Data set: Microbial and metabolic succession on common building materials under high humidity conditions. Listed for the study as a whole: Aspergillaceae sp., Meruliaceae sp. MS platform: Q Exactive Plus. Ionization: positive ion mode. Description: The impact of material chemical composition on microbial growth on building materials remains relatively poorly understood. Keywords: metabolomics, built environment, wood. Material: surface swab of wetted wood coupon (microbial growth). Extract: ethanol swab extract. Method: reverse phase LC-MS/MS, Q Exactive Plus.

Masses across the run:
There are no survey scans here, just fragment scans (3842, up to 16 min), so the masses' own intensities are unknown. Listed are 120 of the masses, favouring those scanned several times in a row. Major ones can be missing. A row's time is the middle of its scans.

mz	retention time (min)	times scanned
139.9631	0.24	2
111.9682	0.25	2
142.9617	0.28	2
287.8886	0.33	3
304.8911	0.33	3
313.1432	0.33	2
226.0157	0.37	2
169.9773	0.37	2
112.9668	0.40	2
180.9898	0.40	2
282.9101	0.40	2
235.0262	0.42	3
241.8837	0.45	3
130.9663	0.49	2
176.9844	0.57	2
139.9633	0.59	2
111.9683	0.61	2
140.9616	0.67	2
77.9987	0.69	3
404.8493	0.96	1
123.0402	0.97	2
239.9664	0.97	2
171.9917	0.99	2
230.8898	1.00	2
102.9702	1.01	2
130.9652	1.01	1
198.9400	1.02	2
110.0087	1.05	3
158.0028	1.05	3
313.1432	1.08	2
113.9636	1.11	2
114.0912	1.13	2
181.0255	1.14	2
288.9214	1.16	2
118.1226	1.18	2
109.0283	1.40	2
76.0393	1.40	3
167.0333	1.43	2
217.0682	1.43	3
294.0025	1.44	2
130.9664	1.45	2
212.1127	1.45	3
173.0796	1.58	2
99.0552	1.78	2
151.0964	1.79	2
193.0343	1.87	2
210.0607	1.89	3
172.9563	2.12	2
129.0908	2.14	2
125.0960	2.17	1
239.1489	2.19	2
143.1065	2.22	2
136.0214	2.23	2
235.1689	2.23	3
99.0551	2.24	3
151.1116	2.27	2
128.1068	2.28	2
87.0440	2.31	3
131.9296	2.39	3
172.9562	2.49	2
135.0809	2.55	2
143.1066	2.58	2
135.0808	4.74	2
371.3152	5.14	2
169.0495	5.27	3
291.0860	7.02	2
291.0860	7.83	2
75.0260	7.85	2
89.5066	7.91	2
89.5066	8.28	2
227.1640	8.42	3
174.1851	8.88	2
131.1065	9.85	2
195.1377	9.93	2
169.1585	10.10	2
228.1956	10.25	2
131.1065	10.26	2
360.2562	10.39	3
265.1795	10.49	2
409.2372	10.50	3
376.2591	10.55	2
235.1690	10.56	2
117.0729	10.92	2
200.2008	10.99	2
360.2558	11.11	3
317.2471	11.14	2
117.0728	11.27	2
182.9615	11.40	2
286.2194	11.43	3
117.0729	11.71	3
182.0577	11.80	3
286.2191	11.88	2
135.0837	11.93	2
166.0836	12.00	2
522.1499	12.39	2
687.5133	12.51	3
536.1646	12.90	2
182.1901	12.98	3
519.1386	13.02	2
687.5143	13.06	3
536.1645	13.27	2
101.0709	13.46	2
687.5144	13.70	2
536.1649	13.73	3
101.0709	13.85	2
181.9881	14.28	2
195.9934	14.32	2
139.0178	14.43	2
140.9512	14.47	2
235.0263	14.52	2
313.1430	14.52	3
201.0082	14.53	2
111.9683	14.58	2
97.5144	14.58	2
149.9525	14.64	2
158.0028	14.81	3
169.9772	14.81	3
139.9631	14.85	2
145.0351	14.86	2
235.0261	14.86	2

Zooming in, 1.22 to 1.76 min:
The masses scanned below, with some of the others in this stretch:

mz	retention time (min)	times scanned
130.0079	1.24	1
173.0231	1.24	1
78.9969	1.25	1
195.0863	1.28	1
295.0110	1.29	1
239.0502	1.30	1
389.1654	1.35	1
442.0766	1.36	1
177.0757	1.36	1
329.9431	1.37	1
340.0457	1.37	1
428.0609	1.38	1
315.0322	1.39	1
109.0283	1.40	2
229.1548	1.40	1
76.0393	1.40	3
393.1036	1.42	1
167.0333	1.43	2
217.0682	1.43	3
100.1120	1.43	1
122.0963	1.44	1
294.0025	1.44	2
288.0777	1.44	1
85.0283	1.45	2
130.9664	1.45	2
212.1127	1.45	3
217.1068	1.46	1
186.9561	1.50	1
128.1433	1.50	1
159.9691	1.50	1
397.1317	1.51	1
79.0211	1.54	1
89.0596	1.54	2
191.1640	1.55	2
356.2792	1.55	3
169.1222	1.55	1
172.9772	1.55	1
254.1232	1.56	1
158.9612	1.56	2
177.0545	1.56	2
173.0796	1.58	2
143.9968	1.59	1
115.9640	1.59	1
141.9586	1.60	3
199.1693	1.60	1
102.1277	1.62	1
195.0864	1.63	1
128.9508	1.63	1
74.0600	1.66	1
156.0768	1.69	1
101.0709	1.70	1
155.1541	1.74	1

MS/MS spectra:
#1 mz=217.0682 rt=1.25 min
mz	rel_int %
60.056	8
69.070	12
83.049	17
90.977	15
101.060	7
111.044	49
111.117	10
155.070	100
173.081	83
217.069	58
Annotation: The ion is C7H14NaO6+. This ion alone may not settle the call.

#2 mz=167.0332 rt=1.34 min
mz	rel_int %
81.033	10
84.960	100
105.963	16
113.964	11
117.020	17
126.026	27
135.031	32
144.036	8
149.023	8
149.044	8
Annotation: Ion formula probably C8H7O4+. This spectrum alone may not be enough to confirm it. Much of the strong signal is not assigned to this ion.

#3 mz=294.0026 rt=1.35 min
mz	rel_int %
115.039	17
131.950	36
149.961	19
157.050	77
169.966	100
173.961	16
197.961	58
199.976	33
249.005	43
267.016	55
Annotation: Likely iron adduct ion: FeC8H14O8+.

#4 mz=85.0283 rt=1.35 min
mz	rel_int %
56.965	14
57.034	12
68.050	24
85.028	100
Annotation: The ion is C4H5O2+. A better scan would help confirm this.

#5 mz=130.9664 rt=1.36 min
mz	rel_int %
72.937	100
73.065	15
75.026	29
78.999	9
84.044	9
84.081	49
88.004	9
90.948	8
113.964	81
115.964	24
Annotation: Likely iron adduct ion: FeC2H5NO2+.

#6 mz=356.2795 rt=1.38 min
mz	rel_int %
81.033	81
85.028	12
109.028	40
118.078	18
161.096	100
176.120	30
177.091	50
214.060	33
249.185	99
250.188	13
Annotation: [M+NH4]+ of C20H34O4; best candidate, uncertain: 1,4-bis(2-tert-butylperoxypropan-2-yl)benzene, CC(C)(C)OOC(C)(C)c1ccc(C(C)(C)OOC(C)(C)C)cc1. A better scan would help confirm this.
Peak assignments:
m/z 177.091 C11H13O2+
m/z 176.120 C12H16O+•
m/z 161.096 C11H13O+
m/z 118.078 C9H10+•
m/z 109.028 C6H5O2+
m/z 85.028 C4H5O2+
m/z 81.033 C5H5O+
Chance of each structure for C20H34O4 [M+NH4]+:
0.51 1,4-bis(2-tert-butylperoxypropan-2-yl)benzene, CC(C)(C)OOC(C)(C)c1ccc(C(C)(C)OOC(C)(C)C)cc1
0.49 something else

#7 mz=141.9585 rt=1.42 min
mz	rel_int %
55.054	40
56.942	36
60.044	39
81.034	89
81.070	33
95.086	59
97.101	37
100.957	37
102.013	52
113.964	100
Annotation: Likely iron adduct ion: FeC3H4NO2+. A better scan would help confirm this.

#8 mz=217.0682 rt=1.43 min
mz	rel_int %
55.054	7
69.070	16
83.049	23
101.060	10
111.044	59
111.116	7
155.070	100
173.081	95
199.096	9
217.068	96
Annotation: The ion is C7H14NaO6+. This ion alone may not settle the call.

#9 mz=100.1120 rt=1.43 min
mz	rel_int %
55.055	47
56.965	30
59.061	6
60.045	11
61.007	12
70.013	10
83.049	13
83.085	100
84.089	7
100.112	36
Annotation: The ion is C6H14N+.
Peak assignments:
m/z 100.112 precursor
m/z 83.085 C6H11+ (loss of NH3)
m/z 55.055 C4H7+ (loss of C2H7N)

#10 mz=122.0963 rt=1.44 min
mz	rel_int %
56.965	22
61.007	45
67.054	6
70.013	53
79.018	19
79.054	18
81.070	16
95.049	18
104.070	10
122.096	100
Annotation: Ion formula probably C8H12N+. This spectrum alone may not be enough to confirm it.

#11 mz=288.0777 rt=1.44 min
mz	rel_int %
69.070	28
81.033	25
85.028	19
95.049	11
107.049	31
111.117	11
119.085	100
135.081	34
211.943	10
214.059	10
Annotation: Small ions: 135.081 C9H11O+, 119.085 C9H11+, 107.049 C7H7O+, 85.028 C4H5O2+, 81.033 C5H5O+, 69.070 C5H9+.

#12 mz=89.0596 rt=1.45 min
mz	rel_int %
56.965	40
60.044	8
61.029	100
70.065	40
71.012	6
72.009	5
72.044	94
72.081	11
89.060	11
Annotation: Precursor loses C2H4 to 61.029. Small ions: 61.029 C2H5O2+, 60.044 C2H6NO+.

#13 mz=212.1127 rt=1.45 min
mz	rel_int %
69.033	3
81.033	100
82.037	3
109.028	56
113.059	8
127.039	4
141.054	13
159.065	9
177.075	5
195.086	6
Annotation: C7H14O6, [M+NH4]+: Quebrachitol or an isomer (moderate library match). COC1C(O)C(O)C(O)C(O)C1O.
Peak assignments:
m/z 195.086 C7H15O6+ (loss of NH3)
m/z 177.075 C7H13O5+ (loss of H2O + NH3)
m/z 159.065 C7H11O4+ (loss of 2 H2O + NH3)
m/z 141.054 C7H9O3+
m/z 127.039 C6H7O3+
m/z 109.028 C6H5O2+
m/z 81.033 C5H5O+

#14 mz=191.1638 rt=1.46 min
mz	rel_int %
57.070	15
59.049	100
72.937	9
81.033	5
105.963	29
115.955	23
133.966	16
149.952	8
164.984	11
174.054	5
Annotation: Likely formula C10H22O3 ([M+H]+, ion C10H23O3+).
Peak assignments:
m/z 59.049 C3H7O+
m/z 57.070 C4H9+

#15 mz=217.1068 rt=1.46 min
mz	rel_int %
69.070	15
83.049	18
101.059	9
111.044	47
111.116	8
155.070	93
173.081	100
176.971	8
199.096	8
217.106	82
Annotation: [M+H]+ of C10H16O5; best candidate, uncertain: Lactone G (AA-DEG), O=C1CCCCC(=O)OCCOCCO1.
Peak assignments:
m/z 217.106 precursor
m/z 199.096 C10H15O4+ (loss of H2O)
m/z 173.081 C8H13O4+ (loss of C2H4O)
m/z 155.070 C8H11O3+ (loss of C2H6O2)
m/z 111.116 C8H15+
m/z 111.044 C6H7O2+
m/z 101.059 C5H9O2+
m/z 83.049 C5H7O+
m/z 69.070 C5H9+
Chance of each structure for C10H16O5 [M+H]+:
0.61 Lactone G (AA-DEG), O=C1CCCCC(=O)OCCOCCO1
0.39 something else

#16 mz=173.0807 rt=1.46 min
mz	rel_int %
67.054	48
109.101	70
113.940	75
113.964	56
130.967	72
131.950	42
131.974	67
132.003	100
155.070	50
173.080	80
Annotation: The ion is C8H13O4+. A better scan would help confirm this. Much of the strong signal is not assigned to this ion.

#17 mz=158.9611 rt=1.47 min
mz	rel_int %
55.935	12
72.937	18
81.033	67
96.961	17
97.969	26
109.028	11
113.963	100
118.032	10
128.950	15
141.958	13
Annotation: Likely inorganic or metal-containing ion.

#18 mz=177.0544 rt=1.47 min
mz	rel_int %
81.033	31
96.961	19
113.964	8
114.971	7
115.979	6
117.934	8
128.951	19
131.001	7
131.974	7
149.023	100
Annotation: [M+H-H2O]+ of C10H10O4; best candidate, uncertain: Monoethyl phthalate, CCOC(=O)c1ccccc1C(=O)O.
Peak assignments:
m/z 149.023 C8H5O3+ (loss of C2H4)
m/z 81.033 C5H5O+ (loss of C5H4O2)
Chance of each structure for C10H10O4 [M+H-H2O]+:
0.50 Monoethyl phthalate, CCOC(=O)c1ccccc1C(=O)O
0.50 something else

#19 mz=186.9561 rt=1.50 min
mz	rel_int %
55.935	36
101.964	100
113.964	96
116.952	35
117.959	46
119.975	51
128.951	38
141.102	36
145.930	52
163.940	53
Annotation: Likely inorganic or metal-containing ion. A better scan would help confirm this.

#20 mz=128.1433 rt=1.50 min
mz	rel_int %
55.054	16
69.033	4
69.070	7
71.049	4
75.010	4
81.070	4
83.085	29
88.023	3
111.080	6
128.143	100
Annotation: The ion is C8H18N+.
Peak assignments:
m/z 128.143 precursor
m/z 83.085 C6H11+ (loss of C2H7N)
m/z 69.070 C5H9+ (loss of C3H9N)
m/z 55.054 C4H7+ (loss of C4H11N)

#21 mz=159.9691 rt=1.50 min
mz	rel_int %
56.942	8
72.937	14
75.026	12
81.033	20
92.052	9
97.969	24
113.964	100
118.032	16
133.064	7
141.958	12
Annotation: Likely inorganic or metal-containing ion.

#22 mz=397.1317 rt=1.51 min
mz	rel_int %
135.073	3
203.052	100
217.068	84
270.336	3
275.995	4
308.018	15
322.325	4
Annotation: Ranked ion formulas (unconfirmed): C13H26NaO12+ 0.22; C19H25O7S+ 0.21. Precursor loses C6H12O6 to 217.068.

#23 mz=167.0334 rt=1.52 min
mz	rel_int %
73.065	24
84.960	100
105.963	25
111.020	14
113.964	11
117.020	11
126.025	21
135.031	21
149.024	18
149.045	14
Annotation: Ion formula probably C8H7O4+. A better scan would help confirm this. Much of the strong signal is not assigned to this ion.

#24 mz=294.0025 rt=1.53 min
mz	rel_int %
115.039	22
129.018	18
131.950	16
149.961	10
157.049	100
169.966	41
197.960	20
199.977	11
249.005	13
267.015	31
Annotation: Likely iron adduct ion: FeC8H14O8+.

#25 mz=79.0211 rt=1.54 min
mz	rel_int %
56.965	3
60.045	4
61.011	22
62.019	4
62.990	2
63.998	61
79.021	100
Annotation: Likely Dimethyl sulfoxide, C[S+](C)[O-] or a close isomer (C2H6OS, [M+H]+).
Peak assignments:
m/z 79.021 precursor
m/z 61.011 C2H5S+ (loss of H2O)
Chance of each structure for C2H6OS [M+H]+:
0.39 Dimethyl sulfoxide, C[S+](C)[O-]
0.61 something else

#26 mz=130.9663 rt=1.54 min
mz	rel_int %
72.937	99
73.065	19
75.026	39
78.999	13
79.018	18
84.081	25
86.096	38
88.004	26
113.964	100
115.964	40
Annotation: Likely iron adduct ion: FeC2H5NO2+.

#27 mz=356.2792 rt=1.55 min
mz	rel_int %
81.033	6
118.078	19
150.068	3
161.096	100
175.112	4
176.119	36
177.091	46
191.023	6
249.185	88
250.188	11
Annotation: [M+NH4]+ of C20H34O4; best candidate, uncertain: 1,4-bis(2-tert-butylperoxypropan-2-yl)benzene, CC(C)(C)OOC(C)(C)c1ccc(C(C)(C)OOC(C)(C)C)cc1.
Peak assignments:
m/z 177.091 C11H13O2+
m/z 176.119 C12H16O+•
m/z 175.112 C12H15O+
m/z 161.096 C11H13O+
m/z 118.078 C9H10+•
m/z 81.033 C5H5O+
Chance of each structure for C20H34O4 [M+NH4]+:
0.56 1,4-bis(2-tert-butylperoxypropan-2-yl)benzene, CC(C)(C)OOC(C)(C)c1ccc(C(C)(C)OOC(C)(C)C)cc1
0.44 something else

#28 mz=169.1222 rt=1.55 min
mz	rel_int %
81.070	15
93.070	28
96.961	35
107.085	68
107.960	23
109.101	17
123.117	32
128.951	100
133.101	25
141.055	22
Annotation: Likely formula C10H16O2 ([M+H]+, ion C10H17O2+).
Peak assignments:
m/z 133.101 C10H13+ (loss of 2 H2O)
m/z 123.117 C9H15+ (loss of CH2O2)
m/z 109.101 C8H13+ (loss of C2H4O2)
m/z 107.085 C8H11+ (loss of C2H6O2)
m/z 93.070 C7H9+ (loss of C3H8O2)
m/z 81.070 C6H9+ (loss of C4H8O2)

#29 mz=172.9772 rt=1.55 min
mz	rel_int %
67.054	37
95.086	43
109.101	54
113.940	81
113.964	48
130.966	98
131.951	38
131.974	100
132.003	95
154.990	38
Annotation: Likely iron adduct ion: FeC4H7NO3+.

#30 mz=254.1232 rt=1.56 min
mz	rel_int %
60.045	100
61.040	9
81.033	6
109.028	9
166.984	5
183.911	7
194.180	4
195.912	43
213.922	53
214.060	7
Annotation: The ion is C9H20NO7+. A better scan would help confirm this.
Peak assignments:
m/z 109.028 C6H5O2+
m/z 81.033 C5H5O+

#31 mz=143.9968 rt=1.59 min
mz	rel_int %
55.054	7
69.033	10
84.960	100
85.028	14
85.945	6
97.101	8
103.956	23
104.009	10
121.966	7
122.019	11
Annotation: Small ions: 69.033 C4H5O+.

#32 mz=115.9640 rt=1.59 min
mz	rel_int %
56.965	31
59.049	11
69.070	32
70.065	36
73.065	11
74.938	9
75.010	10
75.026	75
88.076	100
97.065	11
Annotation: No confident match or formula.

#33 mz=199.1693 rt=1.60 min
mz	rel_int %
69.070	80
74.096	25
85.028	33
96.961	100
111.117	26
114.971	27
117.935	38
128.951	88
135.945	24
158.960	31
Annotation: Ion formula probably C12H23O2+. Much of the strong signal is not assigned to this ion.

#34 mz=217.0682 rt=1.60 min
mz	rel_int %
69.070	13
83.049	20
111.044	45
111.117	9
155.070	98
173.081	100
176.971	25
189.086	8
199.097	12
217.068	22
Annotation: Elutes with scan 13, and together they fit one molecule, C7H14O6, as [M+NH4]+ there and [M+Na]+ here. The ion is then C7H14NaO6+.

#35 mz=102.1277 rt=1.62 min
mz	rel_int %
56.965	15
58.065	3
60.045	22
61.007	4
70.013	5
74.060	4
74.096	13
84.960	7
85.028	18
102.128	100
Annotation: The ion is C6H16N+.

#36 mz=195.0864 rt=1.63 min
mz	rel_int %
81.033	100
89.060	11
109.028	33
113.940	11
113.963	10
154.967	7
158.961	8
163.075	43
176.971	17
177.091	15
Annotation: Likely formula C7H14O6 ([M+H]+, ion C7H15O6+).
Peak assignments:
m/z 109.028 C6H5O2+
m/z 89.060 C4H9O2+
m/z 81.033 C5H5O+
Chance of each structure for C7H14O6 [M+H]+:
0.21 Quebrachitol, COC1C(O)C(O)C(O)C(O)C1O
0.79 something else

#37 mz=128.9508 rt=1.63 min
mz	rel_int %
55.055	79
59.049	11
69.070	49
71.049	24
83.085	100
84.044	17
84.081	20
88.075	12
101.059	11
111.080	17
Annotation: Not annotated.

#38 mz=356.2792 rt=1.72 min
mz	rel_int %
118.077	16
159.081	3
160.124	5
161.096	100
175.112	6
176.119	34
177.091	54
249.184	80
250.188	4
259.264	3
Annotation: [M+NH4]+ of C20H34O4; best candidate, uncertain: 1,4-bis(2-tert-butylperoxypropan-2-yl)benzene, CC(C)(C)OOC(C)(C)c1ccc(C(C)(C)OOC(C)(C)C)cc1.
Peak assignments:
m/z 177.091 C11H13O2+
m/z 176.119 C12H16O+•
m/z 175.112 C12H15O+
m/z 161.096 C11H13O+
m/z 118.077 C9H10+•
Chance of each structure for C20H34O4 [M+NH4]+:
0.57 1,4-bis(2-tert-butylperoxypropan-2-yl)benzene, CC(C)(C)OOC(C)(C)c1ccc(C(C)(C)OOC(C)(C)C)cc1
0.43 something else

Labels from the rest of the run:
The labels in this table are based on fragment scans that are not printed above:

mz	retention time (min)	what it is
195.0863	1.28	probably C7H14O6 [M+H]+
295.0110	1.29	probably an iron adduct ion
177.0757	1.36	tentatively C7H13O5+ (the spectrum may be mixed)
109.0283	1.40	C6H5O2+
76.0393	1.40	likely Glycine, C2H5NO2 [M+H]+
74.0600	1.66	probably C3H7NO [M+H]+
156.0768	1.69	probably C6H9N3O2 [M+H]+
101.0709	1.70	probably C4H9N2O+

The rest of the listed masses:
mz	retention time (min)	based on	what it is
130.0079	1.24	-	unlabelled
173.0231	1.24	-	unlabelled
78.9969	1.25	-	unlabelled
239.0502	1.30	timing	probably [M+2Na-H]+ of the molecule that gives 195.0863 (C7H14O6)
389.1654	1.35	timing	probably [2M+H]+ of the molecule that gives 195.0863 (C7H14O6)
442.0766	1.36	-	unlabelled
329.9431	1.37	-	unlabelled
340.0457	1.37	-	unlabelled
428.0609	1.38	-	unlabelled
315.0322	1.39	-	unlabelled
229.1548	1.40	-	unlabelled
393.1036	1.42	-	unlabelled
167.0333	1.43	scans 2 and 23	tentatively C8H7O4+ (the spectrum may be mixed)
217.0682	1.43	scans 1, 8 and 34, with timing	probably [M+Na]+ of the molecule that gives 212.1127 (tentatively Quebrachitol or an isomer)
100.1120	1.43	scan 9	C6H14N+
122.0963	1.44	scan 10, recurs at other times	tentatively C8H12N+ (perhaps background, or a peak's tail)
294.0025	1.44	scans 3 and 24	probably an iron adduct ion
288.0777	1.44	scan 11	unlabelled
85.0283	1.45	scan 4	probably C4H5O2+
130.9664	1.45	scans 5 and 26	probably an iron adduct ion
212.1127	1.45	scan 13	tentatively Quebrachitol or an isomer, C7H14O6 [M+NH4]+
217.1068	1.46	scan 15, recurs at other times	tentatively Lactone G (AA-DEG), C10H16O5 [M+H]+, usually a lab contaminant (perhaps background, or a peak's tail)
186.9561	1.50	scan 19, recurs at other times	probably an inorganic or metal-containing ion (perhaps background, or a peak's tail)
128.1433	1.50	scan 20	C8H18N+
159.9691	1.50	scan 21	probably an inorganic or metal-containing ion
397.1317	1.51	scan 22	unlabelled
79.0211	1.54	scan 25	likely Dimethyl sulfoxide or an isomer, C2H6OS [M+H]+, usually a lab contaminant
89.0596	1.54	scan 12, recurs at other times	unlabelled (perhaps background, or a peak's tail)
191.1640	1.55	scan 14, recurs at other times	probably C10H22O3 [M+H]+ (perhaps background, or a peak's tail)
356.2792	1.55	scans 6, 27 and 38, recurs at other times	tentatively 1,4-bis(2-tert-butylperoxypropan-2-yl)benzene, C20H34O4 [M+NH4]+, usually a lab contaminant (perhaps background, or a peak's tail)
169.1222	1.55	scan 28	probably C10H16O2 [M+H]+
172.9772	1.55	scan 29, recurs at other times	probably an iron adduct ion (perhaps background, or a peak's tail)
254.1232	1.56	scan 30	probably C9H20NO7+
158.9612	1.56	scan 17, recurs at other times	probably an inorganic or metal-containing ion (perhaps background, or a peak's tail)
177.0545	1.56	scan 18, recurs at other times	tentatively Monoethyl phthalate, C10H10O4 [M+H-H2O]+, usually a lab contaminant (perhaps background, or a peak's tail)
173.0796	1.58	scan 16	probably C8H13O4+ (the spectrum may be mixed)
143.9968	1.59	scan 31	unlabelled
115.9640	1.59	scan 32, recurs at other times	unlabelled (perhaps background, or a peak's tail)
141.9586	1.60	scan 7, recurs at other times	probably an iron adduct ion (perhaps background, or a peak's tail)
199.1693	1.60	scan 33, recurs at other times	tentatively C12H23O2+ (the spectrum may be mixed) (perhaps background, or a peak's tail)
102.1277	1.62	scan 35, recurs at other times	probably C6H16N+ (perhaps background, or a peak's tail)
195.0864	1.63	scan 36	probably C7H14O6 [M+H]+
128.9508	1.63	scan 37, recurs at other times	unlabelled (perhaps background, or a peak's tail)
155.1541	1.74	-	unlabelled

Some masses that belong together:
- At 1.28 min, 3 masses probably come from one molecule, C7H14O6: 195.0863 [M+H]+, 239.0502 [M+2Na-H]+ and 389.1654 [2M+H]+.
- At 1.45 min, 2 masses probably come from one molecule, tentatively Quebrachitol or an isomer (C7H14O6): 212.1127 [M+NH4]+ and 217.0682 [M+Na]+.